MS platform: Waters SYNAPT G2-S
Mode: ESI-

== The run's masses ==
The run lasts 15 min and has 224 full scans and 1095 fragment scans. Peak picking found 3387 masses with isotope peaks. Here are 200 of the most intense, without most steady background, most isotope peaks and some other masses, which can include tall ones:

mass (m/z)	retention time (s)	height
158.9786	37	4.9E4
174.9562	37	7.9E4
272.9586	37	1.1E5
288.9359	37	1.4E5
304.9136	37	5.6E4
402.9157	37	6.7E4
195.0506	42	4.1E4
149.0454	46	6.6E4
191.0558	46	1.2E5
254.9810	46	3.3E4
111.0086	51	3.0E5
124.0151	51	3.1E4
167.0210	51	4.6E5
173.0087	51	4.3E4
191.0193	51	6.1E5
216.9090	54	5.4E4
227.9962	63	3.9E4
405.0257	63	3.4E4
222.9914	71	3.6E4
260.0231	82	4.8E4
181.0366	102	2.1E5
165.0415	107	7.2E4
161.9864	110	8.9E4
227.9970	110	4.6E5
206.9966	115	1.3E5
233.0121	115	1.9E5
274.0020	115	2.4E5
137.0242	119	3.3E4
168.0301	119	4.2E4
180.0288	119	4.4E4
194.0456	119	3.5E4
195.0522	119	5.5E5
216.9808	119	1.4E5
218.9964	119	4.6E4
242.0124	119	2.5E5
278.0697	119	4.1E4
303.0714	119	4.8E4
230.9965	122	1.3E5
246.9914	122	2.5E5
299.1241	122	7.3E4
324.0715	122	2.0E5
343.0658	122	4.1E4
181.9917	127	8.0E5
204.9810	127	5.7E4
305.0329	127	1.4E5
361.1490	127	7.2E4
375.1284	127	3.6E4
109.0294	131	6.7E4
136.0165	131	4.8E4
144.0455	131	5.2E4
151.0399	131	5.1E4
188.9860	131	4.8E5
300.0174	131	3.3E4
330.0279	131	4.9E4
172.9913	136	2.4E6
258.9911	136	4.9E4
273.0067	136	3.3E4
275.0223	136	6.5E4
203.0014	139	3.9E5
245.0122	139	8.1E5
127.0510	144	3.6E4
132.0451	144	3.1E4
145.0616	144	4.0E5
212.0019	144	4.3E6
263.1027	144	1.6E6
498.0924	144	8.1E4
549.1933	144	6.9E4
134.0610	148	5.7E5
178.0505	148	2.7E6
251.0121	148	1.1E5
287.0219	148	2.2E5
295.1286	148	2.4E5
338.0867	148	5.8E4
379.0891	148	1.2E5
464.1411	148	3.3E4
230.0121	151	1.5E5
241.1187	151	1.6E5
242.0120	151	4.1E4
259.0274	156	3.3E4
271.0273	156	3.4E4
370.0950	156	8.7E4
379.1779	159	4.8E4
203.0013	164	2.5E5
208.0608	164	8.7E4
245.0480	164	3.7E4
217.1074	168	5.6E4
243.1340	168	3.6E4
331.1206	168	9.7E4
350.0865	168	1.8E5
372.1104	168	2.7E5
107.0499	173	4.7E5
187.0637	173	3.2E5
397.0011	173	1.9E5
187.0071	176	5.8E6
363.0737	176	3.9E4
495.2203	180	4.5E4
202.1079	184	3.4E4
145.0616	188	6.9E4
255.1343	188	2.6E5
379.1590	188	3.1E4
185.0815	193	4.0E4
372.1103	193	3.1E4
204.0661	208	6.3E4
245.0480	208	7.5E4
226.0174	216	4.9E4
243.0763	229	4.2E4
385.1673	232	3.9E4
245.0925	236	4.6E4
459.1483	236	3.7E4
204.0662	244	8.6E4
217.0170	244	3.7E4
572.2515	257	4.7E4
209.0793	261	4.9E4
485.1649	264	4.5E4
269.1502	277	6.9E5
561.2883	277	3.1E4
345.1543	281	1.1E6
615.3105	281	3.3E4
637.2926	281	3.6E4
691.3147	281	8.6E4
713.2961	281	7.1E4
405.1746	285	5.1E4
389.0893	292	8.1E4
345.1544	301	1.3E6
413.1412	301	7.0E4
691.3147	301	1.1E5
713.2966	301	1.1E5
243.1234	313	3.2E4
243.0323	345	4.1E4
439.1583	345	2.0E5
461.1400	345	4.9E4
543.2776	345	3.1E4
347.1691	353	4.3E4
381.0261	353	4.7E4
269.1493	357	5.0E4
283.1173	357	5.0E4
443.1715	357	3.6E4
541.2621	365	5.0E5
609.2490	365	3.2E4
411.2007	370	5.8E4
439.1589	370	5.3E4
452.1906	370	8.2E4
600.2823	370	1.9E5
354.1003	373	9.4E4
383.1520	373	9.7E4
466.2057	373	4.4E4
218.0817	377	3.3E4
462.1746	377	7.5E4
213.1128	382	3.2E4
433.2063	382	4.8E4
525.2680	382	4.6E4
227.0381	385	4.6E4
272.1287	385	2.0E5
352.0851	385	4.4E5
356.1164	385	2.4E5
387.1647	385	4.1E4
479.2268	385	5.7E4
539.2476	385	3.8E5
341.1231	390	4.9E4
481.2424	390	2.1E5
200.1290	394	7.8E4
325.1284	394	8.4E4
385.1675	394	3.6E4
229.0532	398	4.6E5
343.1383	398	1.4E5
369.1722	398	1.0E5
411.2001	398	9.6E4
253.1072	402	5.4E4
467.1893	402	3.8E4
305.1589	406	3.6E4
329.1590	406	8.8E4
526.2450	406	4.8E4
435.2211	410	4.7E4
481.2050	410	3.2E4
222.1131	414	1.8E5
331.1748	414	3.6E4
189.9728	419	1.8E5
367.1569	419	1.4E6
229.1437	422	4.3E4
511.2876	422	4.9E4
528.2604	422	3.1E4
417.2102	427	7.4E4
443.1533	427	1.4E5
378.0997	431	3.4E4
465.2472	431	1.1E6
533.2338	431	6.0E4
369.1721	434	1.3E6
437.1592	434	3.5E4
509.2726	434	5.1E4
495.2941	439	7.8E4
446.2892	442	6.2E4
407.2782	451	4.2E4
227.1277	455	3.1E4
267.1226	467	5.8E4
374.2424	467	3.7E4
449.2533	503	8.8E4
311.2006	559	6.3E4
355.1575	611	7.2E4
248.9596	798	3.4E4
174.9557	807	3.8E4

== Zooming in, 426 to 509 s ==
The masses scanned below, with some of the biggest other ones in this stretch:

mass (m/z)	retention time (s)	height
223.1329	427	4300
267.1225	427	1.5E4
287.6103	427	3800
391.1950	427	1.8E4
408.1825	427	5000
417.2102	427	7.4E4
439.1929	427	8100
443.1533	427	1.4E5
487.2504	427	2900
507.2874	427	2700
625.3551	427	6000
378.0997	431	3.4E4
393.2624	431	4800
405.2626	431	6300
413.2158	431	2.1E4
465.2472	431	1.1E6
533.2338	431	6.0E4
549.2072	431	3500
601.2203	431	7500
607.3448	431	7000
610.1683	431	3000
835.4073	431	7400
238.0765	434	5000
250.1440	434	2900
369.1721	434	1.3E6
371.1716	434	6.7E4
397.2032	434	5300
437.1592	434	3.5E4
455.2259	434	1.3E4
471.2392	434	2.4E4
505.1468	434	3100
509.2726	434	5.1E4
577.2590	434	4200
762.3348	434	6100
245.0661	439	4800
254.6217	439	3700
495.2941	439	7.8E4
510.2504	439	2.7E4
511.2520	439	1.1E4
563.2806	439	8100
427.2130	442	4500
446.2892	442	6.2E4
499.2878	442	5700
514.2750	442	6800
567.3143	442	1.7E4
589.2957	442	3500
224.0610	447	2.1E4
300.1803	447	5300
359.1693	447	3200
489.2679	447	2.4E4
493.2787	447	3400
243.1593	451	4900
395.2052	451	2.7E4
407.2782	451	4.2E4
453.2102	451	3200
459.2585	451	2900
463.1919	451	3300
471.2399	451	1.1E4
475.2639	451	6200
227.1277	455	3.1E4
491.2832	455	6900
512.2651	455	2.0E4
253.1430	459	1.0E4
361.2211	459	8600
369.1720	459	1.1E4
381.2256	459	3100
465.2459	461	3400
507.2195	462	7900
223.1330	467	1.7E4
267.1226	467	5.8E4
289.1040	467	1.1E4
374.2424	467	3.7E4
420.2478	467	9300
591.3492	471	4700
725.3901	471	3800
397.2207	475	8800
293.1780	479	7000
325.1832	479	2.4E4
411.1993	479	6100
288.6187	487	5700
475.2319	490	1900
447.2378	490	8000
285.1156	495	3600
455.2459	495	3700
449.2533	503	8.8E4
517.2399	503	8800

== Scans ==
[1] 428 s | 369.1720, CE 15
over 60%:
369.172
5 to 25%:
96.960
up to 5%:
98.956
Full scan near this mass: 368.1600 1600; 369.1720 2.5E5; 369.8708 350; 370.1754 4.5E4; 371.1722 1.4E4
[M-H]- of C19H30O5S, probably epiandrosterone sulfate, CC12CCC3C(CCC4CC(OS(=O)(=O)O)CCC43C)C1CCC2=O.
Peaks:
369.172 = C19H29O5S- (precursor)
96.960 = HO4S- hydrogen sulfate
Ranked candidates for C19H30O5S [M-H]-:
epiandrosterone sulfate, CC12CCC3C(CCC4CC(OS(=O)(=O)O)CCC43C)C1CCC2=O 0.78
4-androsten-3beta,17beta-diol 17-sulfate, CC12CCC(O)C=C1CCC1C2CCC2(C)C(OS(=O)(=O)O)CCC12 0.05
other 0.17

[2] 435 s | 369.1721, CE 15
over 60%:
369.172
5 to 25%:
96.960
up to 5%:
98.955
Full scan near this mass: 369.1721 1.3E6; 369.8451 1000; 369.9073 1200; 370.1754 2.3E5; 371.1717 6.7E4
[M-H]- of C19H30O5S, probably epiandrosterone sulfate, CC12CCC3C(CCC4CC(OS(=O)(=O)O)CCC43C)C1CCC2=O.
Peaks:
369.172 = C19H29O5S- (precursor)
96.960 = HO4S- hydrogen sulfate
Ranked candidates for C19H30O5S [M-H]-:
epiandrosterone sulfate, CC12CCC3C(CCC4CC(OS(=O)(=O)O)CCC43C)C1CCC2=O 0.78
4-androsten-3beta,17beta-diol 17-sulfate, CC12CCC(O)C=C1CCC1C2CCC2(C)C(OS(=O)(=O)O)CCC12 0.05
other 0.17

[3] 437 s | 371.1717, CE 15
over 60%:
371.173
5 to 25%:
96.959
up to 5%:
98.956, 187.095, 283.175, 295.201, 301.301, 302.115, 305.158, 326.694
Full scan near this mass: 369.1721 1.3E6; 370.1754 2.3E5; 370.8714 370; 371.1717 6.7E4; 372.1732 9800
Ion formula probably C19H29O5S-. The selected precursor is its M+2 isotope peak.

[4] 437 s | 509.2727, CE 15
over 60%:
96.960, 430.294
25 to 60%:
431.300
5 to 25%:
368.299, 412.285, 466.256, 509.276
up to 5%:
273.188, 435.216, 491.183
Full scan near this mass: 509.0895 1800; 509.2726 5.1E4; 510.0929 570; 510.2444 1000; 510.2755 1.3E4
Ion formula probably C27H41O9-. A better scan would help confirm this. Much of the strong signal is not assigned to this ion.

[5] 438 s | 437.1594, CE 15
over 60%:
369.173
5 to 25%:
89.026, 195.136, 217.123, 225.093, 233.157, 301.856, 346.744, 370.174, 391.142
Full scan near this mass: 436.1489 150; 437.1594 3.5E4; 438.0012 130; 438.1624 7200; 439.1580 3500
Appears at about the same time as scan 1, and the two masses fit one molecule, C19H30O5S, as [M-H]- there and [M-H+HCOONa]- here. Going by this scan only: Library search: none. Tentative formulas, best first: C17H29N2O9S-, score 0.18.

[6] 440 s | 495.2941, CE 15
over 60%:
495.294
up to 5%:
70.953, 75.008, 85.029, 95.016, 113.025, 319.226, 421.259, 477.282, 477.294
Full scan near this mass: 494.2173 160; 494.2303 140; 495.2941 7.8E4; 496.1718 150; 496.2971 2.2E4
Ion formula probably C27H43O8-. A better scan would help confirm this.

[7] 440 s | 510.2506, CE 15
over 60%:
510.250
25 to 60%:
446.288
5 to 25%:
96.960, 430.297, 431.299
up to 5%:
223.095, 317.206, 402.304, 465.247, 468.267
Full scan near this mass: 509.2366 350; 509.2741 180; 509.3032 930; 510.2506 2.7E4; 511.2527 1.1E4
Tentatively CC(CCC(=O)NCC(=O)O)C1CCC2C3CC=C4CC(OS(=O)(=O)O)CCC4(C)C3CCC12C (C26H41NO7S, [M-H]-). A better scan would help confirm this.
Peaks:
510.250 = C26H40NO7S- (precursor)
446.288 = C26H40NO5- (O2S lost)
430.297 = C26H40NO4- (SO3 lost)
402.304 = C25H40NO3-
96.960 = HO4S-
Ranked candidates for C26H41NO7S [M-H]-:
CC(CCC(=O)NCC(=O)O)C1CCC2C3CC=C4CC(OS(=O)(=O)O)CCC4(C)C3CCC12C 0.52
other 0.48

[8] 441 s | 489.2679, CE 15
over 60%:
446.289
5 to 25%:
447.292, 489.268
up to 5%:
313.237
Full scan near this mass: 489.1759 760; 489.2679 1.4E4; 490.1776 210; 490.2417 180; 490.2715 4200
Ion formula C24H41O10-; adduct and structure open. A better scan would help confirm this. Much of the strong signal is not assigned to this ion.

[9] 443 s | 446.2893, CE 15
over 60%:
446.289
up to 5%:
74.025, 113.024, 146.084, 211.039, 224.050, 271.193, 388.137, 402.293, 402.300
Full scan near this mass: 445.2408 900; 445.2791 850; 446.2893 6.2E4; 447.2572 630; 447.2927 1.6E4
Ion formula C26H40NO5-; adduct and structure open. A better scan would help confirm this.

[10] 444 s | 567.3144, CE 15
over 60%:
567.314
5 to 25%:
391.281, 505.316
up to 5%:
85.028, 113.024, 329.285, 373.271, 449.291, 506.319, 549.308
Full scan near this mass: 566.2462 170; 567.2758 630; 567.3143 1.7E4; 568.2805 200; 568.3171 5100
C30H47O10-; most likely C30H48O10 as [M-H]-. No structure assigned. A better scan would help confirm this.
Peaks:
567.314 = C30H47O10- (precursor)
549.308 = C30H45O9- (H2O lost)
505.316 = C29H45O7- (CH2O3 lost)
449.291 = C26H41O6-
329.285 = C23H37O-
113.024 = C5H5O3-
85.028 = C4H5O2-
Ranked candidates for C30H48O10 [M-H]-:
chenodeoxycholoyl-24-O-(beta-glucuronate), CC(CCC(=O)OC1OC(C(=O)O)C(O)C(O)C1O)C1CCC2C3C(O)CC4CC(O)CCC4(C)C3CCC12C 0.11
hyodeoxycholate 6-O-(beta-glucuronate), CC(CCC(=O)O)C1CCC2C3CC(OC4OC(C(=O)O)C(O)C(O)C4O)C4CC(O)CCC4(C)C3CCC12C 0.09
deoxycholoyl-24-O-(beta-glucuronate), CC(CCC(=O)OC1OC(C(=O)O)C(O)C(O)C1O)C1CCC2C3CCC4CC(O)CCC4(C)C3CC(O)C12C 0.07
CC(CCC(=O)O)C1CCC2C3C(O)CC4CC(OC5OC(C(=O)O)C(O)C(O)C5O)CCC4(C)C3CCC12C 0.04
hyodeoxycholoyl-24-O-(beta-glucuronate), CC(CCC(=O)OC1OC(C(=O)O)C(O)C(O)C1O)C1CCC2C3CC(O)C4CC(O)CCC4(C)C3CCC12C 0.04
other 0.65

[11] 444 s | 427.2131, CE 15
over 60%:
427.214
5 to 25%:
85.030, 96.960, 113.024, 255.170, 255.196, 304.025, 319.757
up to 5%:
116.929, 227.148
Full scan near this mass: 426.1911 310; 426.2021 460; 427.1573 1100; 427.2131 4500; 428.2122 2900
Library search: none. No confident formula.

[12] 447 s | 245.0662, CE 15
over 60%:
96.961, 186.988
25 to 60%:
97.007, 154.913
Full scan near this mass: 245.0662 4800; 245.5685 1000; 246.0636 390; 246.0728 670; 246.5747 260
Likely multiply charged ion. This ion alone may not settle the call.

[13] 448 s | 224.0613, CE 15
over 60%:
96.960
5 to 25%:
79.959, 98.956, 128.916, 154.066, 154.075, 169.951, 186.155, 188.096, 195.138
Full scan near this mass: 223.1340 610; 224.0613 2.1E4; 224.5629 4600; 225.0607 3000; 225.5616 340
Likely multiply charged ion. This ion alone may not settle the call.

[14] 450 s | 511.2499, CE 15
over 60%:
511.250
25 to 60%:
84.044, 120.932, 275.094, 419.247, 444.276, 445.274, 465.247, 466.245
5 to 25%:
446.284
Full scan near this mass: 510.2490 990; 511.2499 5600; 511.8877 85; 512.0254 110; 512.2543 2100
Ion formula probably C24H40NaO10-. This ion alone may not settle the call.

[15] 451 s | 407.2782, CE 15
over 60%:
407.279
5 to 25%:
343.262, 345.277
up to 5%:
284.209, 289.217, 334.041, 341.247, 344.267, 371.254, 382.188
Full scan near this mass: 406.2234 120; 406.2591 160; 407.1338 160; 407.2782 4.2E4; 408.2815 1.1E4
[M-H]- of C24H40O5; probably cholic acid, CC(CCC(=O)O)C1CCC2C3C(O)CC4CC(O)CCC4(C)C3CC(O)C12C or a near isomer. Likely class: Steroids and steroid derivatives.
Peaks:
407.279 = C24H39O5- (precursor)
345.277 = C23H37O2- (CH2O3 lost)
343.262 = C23H35O2- (CH2O2 + H2O lost)
341.247 = C23H33O2-
289.217 = C19H29O2-
Ranked candidates for C24H40O5 [M-H]-:
cholic acid, CC(CCC(=O)O)C1CCC2C3C(O)CC4CC(O)CCC4(C)C3CC(O)C12C 0.20
CC(CCC(=O)O)C1CCC2C3C(O)CC4CCC(O)CC4(C)C3CC(O)C12C 0.09
1,3,12-Trihydroxycholan-24-oic acid, CC(CCC(=O)O)C1CCC2C3CCC4CC(O)CC(O)C4(C)C3CC(O)C12C 0.08
1beta,3alpha,7alpha-Trihydroxy-5beta-cholan-24-oic Acid, CC(CCC(=O)O)C1CCC2C3C(O)CC4CC(O)CC(O)C4(C)C3CCC12C 0.08
Muricholic acid, CC(CCC(=O)O)C1CCC2C3C(O)C(O)C4CC(O)CCC4(C)C3CCC12C 0.05
other 0.50

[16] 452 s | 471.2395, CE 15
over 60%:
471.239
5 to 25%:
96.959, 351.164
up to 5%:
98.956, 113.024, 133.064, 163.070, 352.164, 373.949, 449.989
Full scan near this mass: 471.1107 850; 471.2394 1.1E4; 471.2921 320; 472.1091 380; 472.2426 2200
Ion formula probably C24H39O7S-. A better scan would help confirm this.

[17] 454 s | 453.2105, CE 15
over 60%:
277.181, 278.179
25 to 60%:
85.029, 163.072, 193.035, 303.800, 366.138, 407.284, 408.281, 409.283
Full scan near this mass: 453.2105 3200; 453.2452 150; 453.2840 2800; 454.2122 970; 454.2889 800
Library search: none. No confident formula. Mass differences fit C6H8O6 to 277.181. The spectrum may be mixed.

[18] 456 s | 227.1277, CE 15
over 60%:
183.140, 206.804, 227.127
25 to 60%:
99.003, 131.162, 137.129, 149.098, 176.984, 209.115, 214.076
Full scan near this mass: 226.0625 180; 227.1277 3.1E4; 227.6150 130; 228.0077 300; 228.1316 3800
Ion formula probably C12H19O4-. Much of the strong signal is not assigned to this ion.

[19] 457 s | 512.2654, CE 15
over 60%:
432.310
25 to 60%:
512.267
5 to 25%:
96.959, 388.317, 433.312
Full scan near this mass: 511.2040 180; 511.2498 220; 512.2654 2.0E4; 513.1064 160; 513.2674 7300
[M-H]- of C26H43NO7S, probably Sulfoglycolithocholic acid, CC(CCC(=O)NCC(=O)O)C1CCC2C3CCC4CC(OS(=O)(=O)O)CCC4(C)C3CCC12C. Likely class: Steroids and steroid derivatives.
Peaks:
512.267 = C26H42NO7S- (precursor)
432.310 = C26H42NO4- (SO3 lost)
96.959 = HO4S- hydrogen sulfate
Ranked candidates for C26H43NO7S [M-H]-:
Sulfoglycolithocholic acid, CC(CCC(=O)NCC(=O)O)C1CCC2C3CCC4CC(OS(=O)(=O)O)CCC4(C)C3CCC12C 0.87
other 0.13

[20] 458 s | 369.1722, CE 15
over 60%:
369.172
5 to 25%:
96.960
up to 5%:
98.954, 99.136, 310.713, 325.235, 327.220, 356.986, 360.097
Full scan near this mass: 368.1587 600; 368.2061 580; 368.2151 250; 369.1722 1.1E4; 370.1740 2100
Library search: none. Tentative formulas, best first: C19H29O5S-, score 0.09.

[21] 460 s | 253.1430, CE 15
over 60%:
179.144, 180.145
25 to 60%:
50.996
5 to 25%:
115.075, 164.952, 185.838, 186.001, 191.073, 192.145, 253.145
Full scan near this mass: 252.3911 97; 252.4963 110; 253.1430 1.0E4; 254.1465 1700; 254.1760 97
Ion formula C14H21O4-; adduct and structure open. A better scan would help confirm this. Much of the strong signal is not assigned to this ion.

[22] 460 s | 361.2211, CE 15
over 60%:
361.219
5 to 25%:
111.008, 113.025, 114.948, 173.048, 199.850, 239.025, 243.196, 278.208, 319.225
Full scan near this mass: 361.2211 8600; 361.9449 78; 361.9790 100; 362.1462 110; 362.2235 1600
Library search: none. No confident formula.

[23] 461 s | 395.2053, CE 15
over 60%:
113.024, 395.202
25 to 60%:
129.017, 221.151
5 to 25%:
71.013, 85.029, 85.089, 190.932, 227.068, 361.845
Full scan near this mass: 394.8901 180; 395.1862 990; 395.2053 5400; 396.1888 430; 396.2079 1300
Ion formula probably C21H31O7-. A better scan would help confirm this.

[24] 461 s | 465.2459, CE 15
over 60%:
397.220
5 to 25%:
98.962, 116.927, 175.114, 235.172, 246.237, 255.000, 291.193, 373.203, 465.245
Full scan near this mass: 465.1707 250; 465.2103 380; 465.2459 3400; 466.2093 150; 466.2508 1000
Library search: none. Tentative formulas, best first: C20H37N2O10-, score 0.25.

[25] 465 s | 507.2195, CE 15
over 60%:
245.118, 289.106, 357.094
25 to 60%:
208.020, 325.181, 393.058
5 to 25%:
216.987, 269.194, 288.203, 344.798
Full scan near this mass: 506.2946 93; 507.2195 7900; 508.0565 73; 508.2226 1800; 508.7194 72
Ion formula probably C26H35O10-. A better scan would help confirm this. Much of the strong signal is not assigned to this ion.

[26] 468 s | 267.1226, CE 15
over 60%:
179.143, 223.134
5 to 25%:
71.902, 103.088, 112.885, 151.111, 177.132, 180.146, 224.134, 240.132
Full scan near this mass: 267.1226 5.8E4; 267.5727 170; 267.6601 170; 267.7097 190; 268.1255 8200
C14H19O5-; most likely C14H20O5 as [M-H]-. No structure assigned. A better scan would help confirm this.
Peaks:
223.134 = C13H19O3- (CO2 lost)
179.143 = C12H19O- (C2O4 lost)
Ranked candidates for C14H20O5 [M-H]-:
CCCCCc1oc(CCC(=O)O)c(C(=O)O)c1C 0.31
2-(1-carboxyethyl)-4-methyl-5-pentylfuran-3-carboxylic acid, CCCCCc1oc(C(C)C(=O)O)c(C(=O)O)c1C 0.03
other 0.66

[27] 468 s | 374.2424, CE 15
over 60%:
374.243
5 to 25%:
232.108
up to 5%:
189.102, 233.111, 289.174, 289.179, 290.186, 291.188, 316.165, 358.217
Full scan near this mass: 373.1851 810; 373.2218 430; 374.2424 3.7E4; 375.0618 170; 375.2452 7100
Tentatively CC(C)(C)C(=O)Nc1cc(NC(=O)C(C)(C)C)cc(NC(=O)C(C)(C)C)c1 (C21H33N3O3, [M-H]-).
Peaks:
374.243 = C21H32N3O3- (precursor)
358.217 = C20H28N3O3- (CH4 lost)
316.165 = C17H22N3O3- (C4H10 lost)
290.186 = C16H24N3O2- (C5H8O lost)
232.108 = C12H14N3O2-
189.102 = C11H13N2O-
Ranked candidates for C21H33N3O3 [M-H]-:
CC(C)(C)C(=O)Nc1cc(NC(=O)C(C)(C)C)cc(NC(=O)C(C)(C)C)c1 0.62
CC(C)(C)C(=O)Nc1ccc(NC(=O)C(C)(C)C)c(NC(=O)C(C)(C)C)c1 0.03
other 0.35

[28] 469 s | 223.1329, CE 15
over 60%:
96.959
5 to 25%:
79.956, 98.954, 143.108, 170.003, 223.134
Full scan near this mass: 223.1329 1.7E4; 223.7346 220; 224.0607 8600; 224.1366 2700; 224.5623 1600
Comes out with scan 26, which has this ion among its fragments, so it may be a piece formed before the scan. Without that clue: Ion formula C13H19O3-; adduct and structure open. A better scan would help confirm this. Much of the strong signal is not assigned to this ion.

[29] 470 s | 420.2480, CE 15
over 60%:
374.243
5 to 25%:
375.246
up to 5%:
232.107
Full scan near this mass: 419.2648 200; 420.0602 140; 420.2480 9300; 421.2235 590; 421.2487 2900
Elutes with scan 27, and together they fit one molecule, C21H33N3O3, as [M-H]- there and [M+HCOO]- here. So this ion is probably C22H34N3O5-.
Peaks:
374.243 = C21H32N3O3- (CH2O2 lost)

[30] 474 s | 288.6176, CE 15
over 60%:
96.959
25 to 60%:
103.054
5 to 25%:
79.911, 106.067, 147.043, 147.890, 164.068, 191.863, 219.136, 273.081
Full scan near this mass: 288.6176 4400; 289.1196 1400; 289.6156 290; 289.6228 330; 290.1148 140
Likely inorganic or metal-containing ion. A better scan would help confirm this.

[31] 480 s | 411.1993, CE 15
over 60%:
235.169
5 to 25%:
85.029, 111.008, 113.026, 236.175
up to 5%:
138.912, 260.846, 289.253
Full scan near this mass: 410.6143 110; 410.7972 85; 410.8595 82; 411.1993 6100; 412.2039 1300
Ion formula probably C21H31O8-. A better scan would help confirm this.
Peaks:
235.169 = C15H23O2-
113.026 = C5H5O3-
111.008 = C5H3O3-
85.029 = C4H5O2-

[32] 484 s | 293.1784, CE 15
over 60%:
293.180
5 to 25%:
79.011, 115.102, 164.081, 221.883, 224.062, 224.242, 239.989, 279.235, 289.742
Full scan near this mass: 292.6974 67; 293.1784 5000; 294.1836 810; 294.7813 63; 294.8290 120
Ion formula C14H29O4S-; adduct and structure open. A better scan would help confirm this.

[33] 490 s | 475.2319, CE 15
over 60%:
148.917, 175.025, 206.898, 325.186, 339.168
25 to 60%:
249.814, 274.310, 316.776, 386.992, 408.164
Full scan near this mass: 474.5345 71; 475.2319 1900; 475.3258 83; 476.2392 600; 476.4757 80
Ion formula probably C26H35O8-. Much of the strong signal is not assigned to this ion.

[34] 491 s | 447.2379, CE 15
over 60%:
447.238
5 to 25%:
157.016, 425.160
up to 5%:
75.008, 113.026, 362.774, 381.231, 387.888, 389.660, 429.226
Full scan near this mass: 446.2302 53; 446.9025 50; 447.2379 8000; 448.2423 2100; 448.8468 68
Ion formula probably C25H35O7-.

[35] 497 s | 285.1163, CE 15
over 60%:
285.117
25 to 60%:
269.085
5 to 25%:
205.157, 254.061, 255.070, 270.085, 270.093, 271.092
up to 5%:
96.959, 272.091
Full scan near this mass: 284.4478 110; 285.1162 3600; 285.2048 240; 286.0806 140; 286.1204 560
C14H21O4S-; most likely C14H22O4S as [M-H]-. No structure assigned.
Peaks:
285.117 = C14H21O4S- (precursor)
269.085 = C13H17O4S- (CH4 lost)
255.070 = C12H15O4S- (C2H6 lost)
96.959 = HO4S-
Ranked candidates for C14H22O4S [M-H]-:
3,5-ditert-butyl-4-hydroxybenzenesulfonic acid, CC(C)(C)c1cc(S(=O)(=O)O)cc(C(C)(C)C)c1O 0.29
other 0.71

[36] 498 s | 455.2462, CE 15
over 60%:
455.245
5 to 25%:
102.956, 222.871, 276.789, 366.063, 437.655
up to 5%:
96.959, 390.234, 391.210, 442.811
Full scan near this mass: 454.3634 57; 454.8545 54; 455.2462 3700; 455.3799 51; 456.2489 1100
Ion formula C24H39O6S-; adduct and structure open. A better scan would help confirm this.

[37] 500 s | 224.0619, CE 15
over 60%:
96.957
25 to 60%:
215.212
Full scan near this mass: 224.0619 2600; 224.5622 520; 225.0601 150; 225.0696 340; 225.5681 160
Likely inorganic or metal-containing ion. A better scan would help confirm this.

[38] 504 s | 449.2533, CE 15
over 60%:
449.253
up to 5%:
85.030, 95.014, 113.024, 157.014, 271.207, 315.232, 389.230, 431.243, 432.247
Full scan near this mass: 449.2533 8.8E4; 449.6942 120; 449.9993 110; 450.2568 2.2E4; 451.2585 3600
Ion formula probably C25H37O7-.
Peaks:
449.253 = C25H37O7- (precursor)
431.243 = C25H35O6- (H2O lost)
389.230 = C23H33O5- (C2H4O2 lost)
315.232 = C21H31O2-
271.207 = C19H27O-
157.014 = C6H5O5-
113.024 = C5H5O3-
95.014 = C5H3O2-
85.030 = C4H5O2-

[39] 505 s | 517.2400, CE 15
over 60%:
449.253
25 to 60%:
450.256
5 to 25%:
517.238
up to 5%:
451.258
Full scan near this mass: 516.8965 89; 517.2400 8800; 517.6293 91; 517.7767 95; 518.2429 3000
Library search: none. Tentative formulas, best first: C30H36F3O2S-, score 0.31.

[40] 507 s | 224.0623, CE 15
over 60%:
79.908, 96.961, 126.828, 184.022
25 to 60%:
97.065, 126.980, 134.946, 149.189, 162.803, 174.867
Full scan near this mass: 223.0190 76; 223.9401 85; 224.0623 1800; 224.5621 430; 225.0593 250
Likely inorganic or metal-containing ion. A better scan would help confirm this.

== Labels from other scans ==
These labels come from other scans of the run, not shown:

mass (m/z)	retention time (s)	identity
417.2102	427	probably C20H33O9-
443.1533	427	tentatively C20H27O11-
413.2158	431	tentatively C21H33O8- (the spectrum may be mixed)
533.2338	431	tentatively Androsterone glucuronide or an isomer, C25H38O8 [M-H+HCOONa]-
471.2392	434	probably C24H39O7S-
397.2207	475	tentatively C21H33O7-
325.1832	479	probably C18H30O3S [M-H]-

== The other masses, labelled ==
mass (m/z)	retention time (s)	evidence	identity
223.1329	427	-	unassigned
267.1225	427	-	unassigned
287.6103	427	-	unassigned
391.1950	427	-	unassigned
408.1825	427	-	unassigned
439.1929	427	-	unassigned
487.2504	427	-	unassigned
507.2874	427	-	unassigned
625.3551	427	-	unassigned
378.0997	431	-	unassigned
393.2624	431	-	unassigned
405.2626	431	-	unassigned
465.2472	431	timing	probably [M-H]- of the molecule that gives 533.2338 (tentatively Androsterone glucuronide or an isomer)
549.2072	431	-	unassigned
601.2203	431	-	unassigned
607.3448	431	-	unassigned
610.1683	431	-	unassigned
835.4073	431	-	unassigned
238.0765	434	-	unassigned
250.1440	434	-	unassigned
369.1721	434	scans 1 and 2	likely epiandrosterone sulfate, C19H30O5S [M-H]-
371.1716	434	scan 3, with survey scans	probably an isotope peak of 369.1721
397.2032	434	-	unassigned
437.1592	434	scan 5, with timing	probably [M-H+HCOONa]- of the molecule that gives 369.1721 (likely epiandrosterone sulfate)
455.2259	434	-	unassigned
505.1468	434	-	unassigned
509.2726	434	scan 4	tentatively C27H41O9- (the spectrum may be mixed)
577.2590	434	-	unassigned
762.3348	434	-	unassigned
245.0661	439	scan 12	probably a multiply charged ion
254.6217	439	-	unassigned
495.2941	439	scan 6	tentatively C27H43O8-
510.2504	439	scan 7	tentatively CC(CCC(=O)NCC(=O)O)C1CCC2C3CC=C4CC(OS(=O)(=O)O)CCC4(C)C3CCC12C, C26H41NO7S [M-H]-
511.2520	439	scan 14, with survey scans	probably an isotope peak of 510.2504, and not the ion that its scan alone suggests
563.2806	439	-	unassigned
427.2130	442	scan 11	unassigned
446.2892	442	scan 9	probably C26H40NO5-
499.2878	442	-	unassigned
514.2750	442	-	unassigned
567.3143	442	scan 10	probably C30H48O10 [M-H]-
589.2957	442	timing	probably [M+Na-2H]- of the molecule that gives 567.3143 (C30H48O10)
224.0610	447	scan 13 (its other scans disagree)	probably a multiply charged ion
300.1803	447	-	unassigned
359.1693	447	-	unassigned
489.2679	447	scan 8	probably C24H41O10- (the spectrum may be mixed)
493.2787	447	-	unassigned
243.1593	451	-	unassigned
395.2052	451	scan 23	tentatively C21H31O7-
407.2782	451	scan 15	likely cholic acid or an isomer, C24H40O5 [M-H]-
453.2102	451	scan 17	unassigned
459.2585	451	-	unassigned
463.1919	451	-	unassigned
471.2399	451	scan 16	tentatively C24H39O7S-
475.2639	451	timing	probably [M-H+HCOONa]- of the molecule that gives 407.2782 (likely cholic acid or an isomer)
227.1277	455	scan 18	tentatively C12H19O4- (the spectrum may be mixed)
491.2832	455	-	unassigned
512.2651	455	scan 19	likely Sulfoglycolithocholic acid, C26H43NO7S [M-H]-
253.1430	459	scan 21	probably C14H21O4- (the spectrum may be mixed)
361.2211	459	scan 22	unassigned
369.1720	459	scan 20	unassigned
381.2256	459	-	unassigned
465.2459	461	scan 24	unassigned
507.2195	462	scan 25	tentatively C26H35O10- (the spectrum may be mixed)
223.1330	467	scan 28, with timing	C13H19O3-, probably an in-source fragment of the molecule that gives 267.1226 (C14H20O5)
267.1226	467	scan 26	probably C14H20O5 [M-H]-
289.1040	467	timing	probably [M+Na-2H]- of the molecule that gives 267.1226 (C14H20O5)
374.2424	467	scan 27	tentatively CC(C)(C)C(=O)Nc1cc(NC(=O)C(C)(C)C)cc(NC(=O)C(C)(C)C)c1, C21H33N3O3 [M-H]-, usually a lab contaminant
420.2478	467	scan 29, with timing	probably [M+HCOO]- of the molecule that gives 374.2424 (C21H33N3O3), usually a lab contaminant
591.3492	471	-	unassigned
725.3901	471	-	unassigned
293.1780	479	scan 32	probably C14H29O4S-
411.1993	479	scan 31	tentatively C21H31O8-
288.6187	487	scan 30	probably an inorganic or metal-containing ion
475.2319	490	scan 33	tentatively C26H35O8- (the spectrum may be mixed)
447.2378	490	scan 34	tentatively C25H35O7-
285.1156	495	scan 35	probably C14H22O4S [M-H]-
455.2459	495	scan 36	probably C24H39O6S-
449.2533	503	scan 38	tentatively C25H37O7-
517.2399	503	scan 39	unassigned

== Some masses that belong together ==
- At 431 s, 2 masses probably come from one molecule, tentatively Androsterone glucuronide or an isomer (C25H38O8): 533.2338 [M-H+HCOONa]- and 465.2472 [M-H]-.
- At 434 s, 2 masses probably come from one molecule, likely epiandrosterone sulfate (C19H30O5S): 369.1721 [M-H]- and 437.1592 [M-H+HCOONa]-.
- At 442 s, 2 masses probably come from one molecule, C30H48O10: 567.3143 [M-H]- and 589.2957 [M+Na-2H]-.
- At 451 s, 2 masses probably come from one molecule, likely cholic acid or an isomer (C24H40O5): 407.2782 [M-H]- and 475.2639 [M-H+HCOONa]-.
- At 467 s, 2 masses probably come from one molecule, tentatively CC(C)(C)C(=O)Nc1cc(NC(=O)C(C)(C)C)cc(NC(=O)C(C)(C)C)c1 (C21H33N3O3), usually a lab contaminant: 374.2424 [M-H]- and 420.2478 [M+HCOO]-.
- At 467 s, 3 masses probably come from one molecule, C14H20O5: 267.1226 [M-H]-, 289.1040 [M+Na-2H]- and 223.1330 fragment.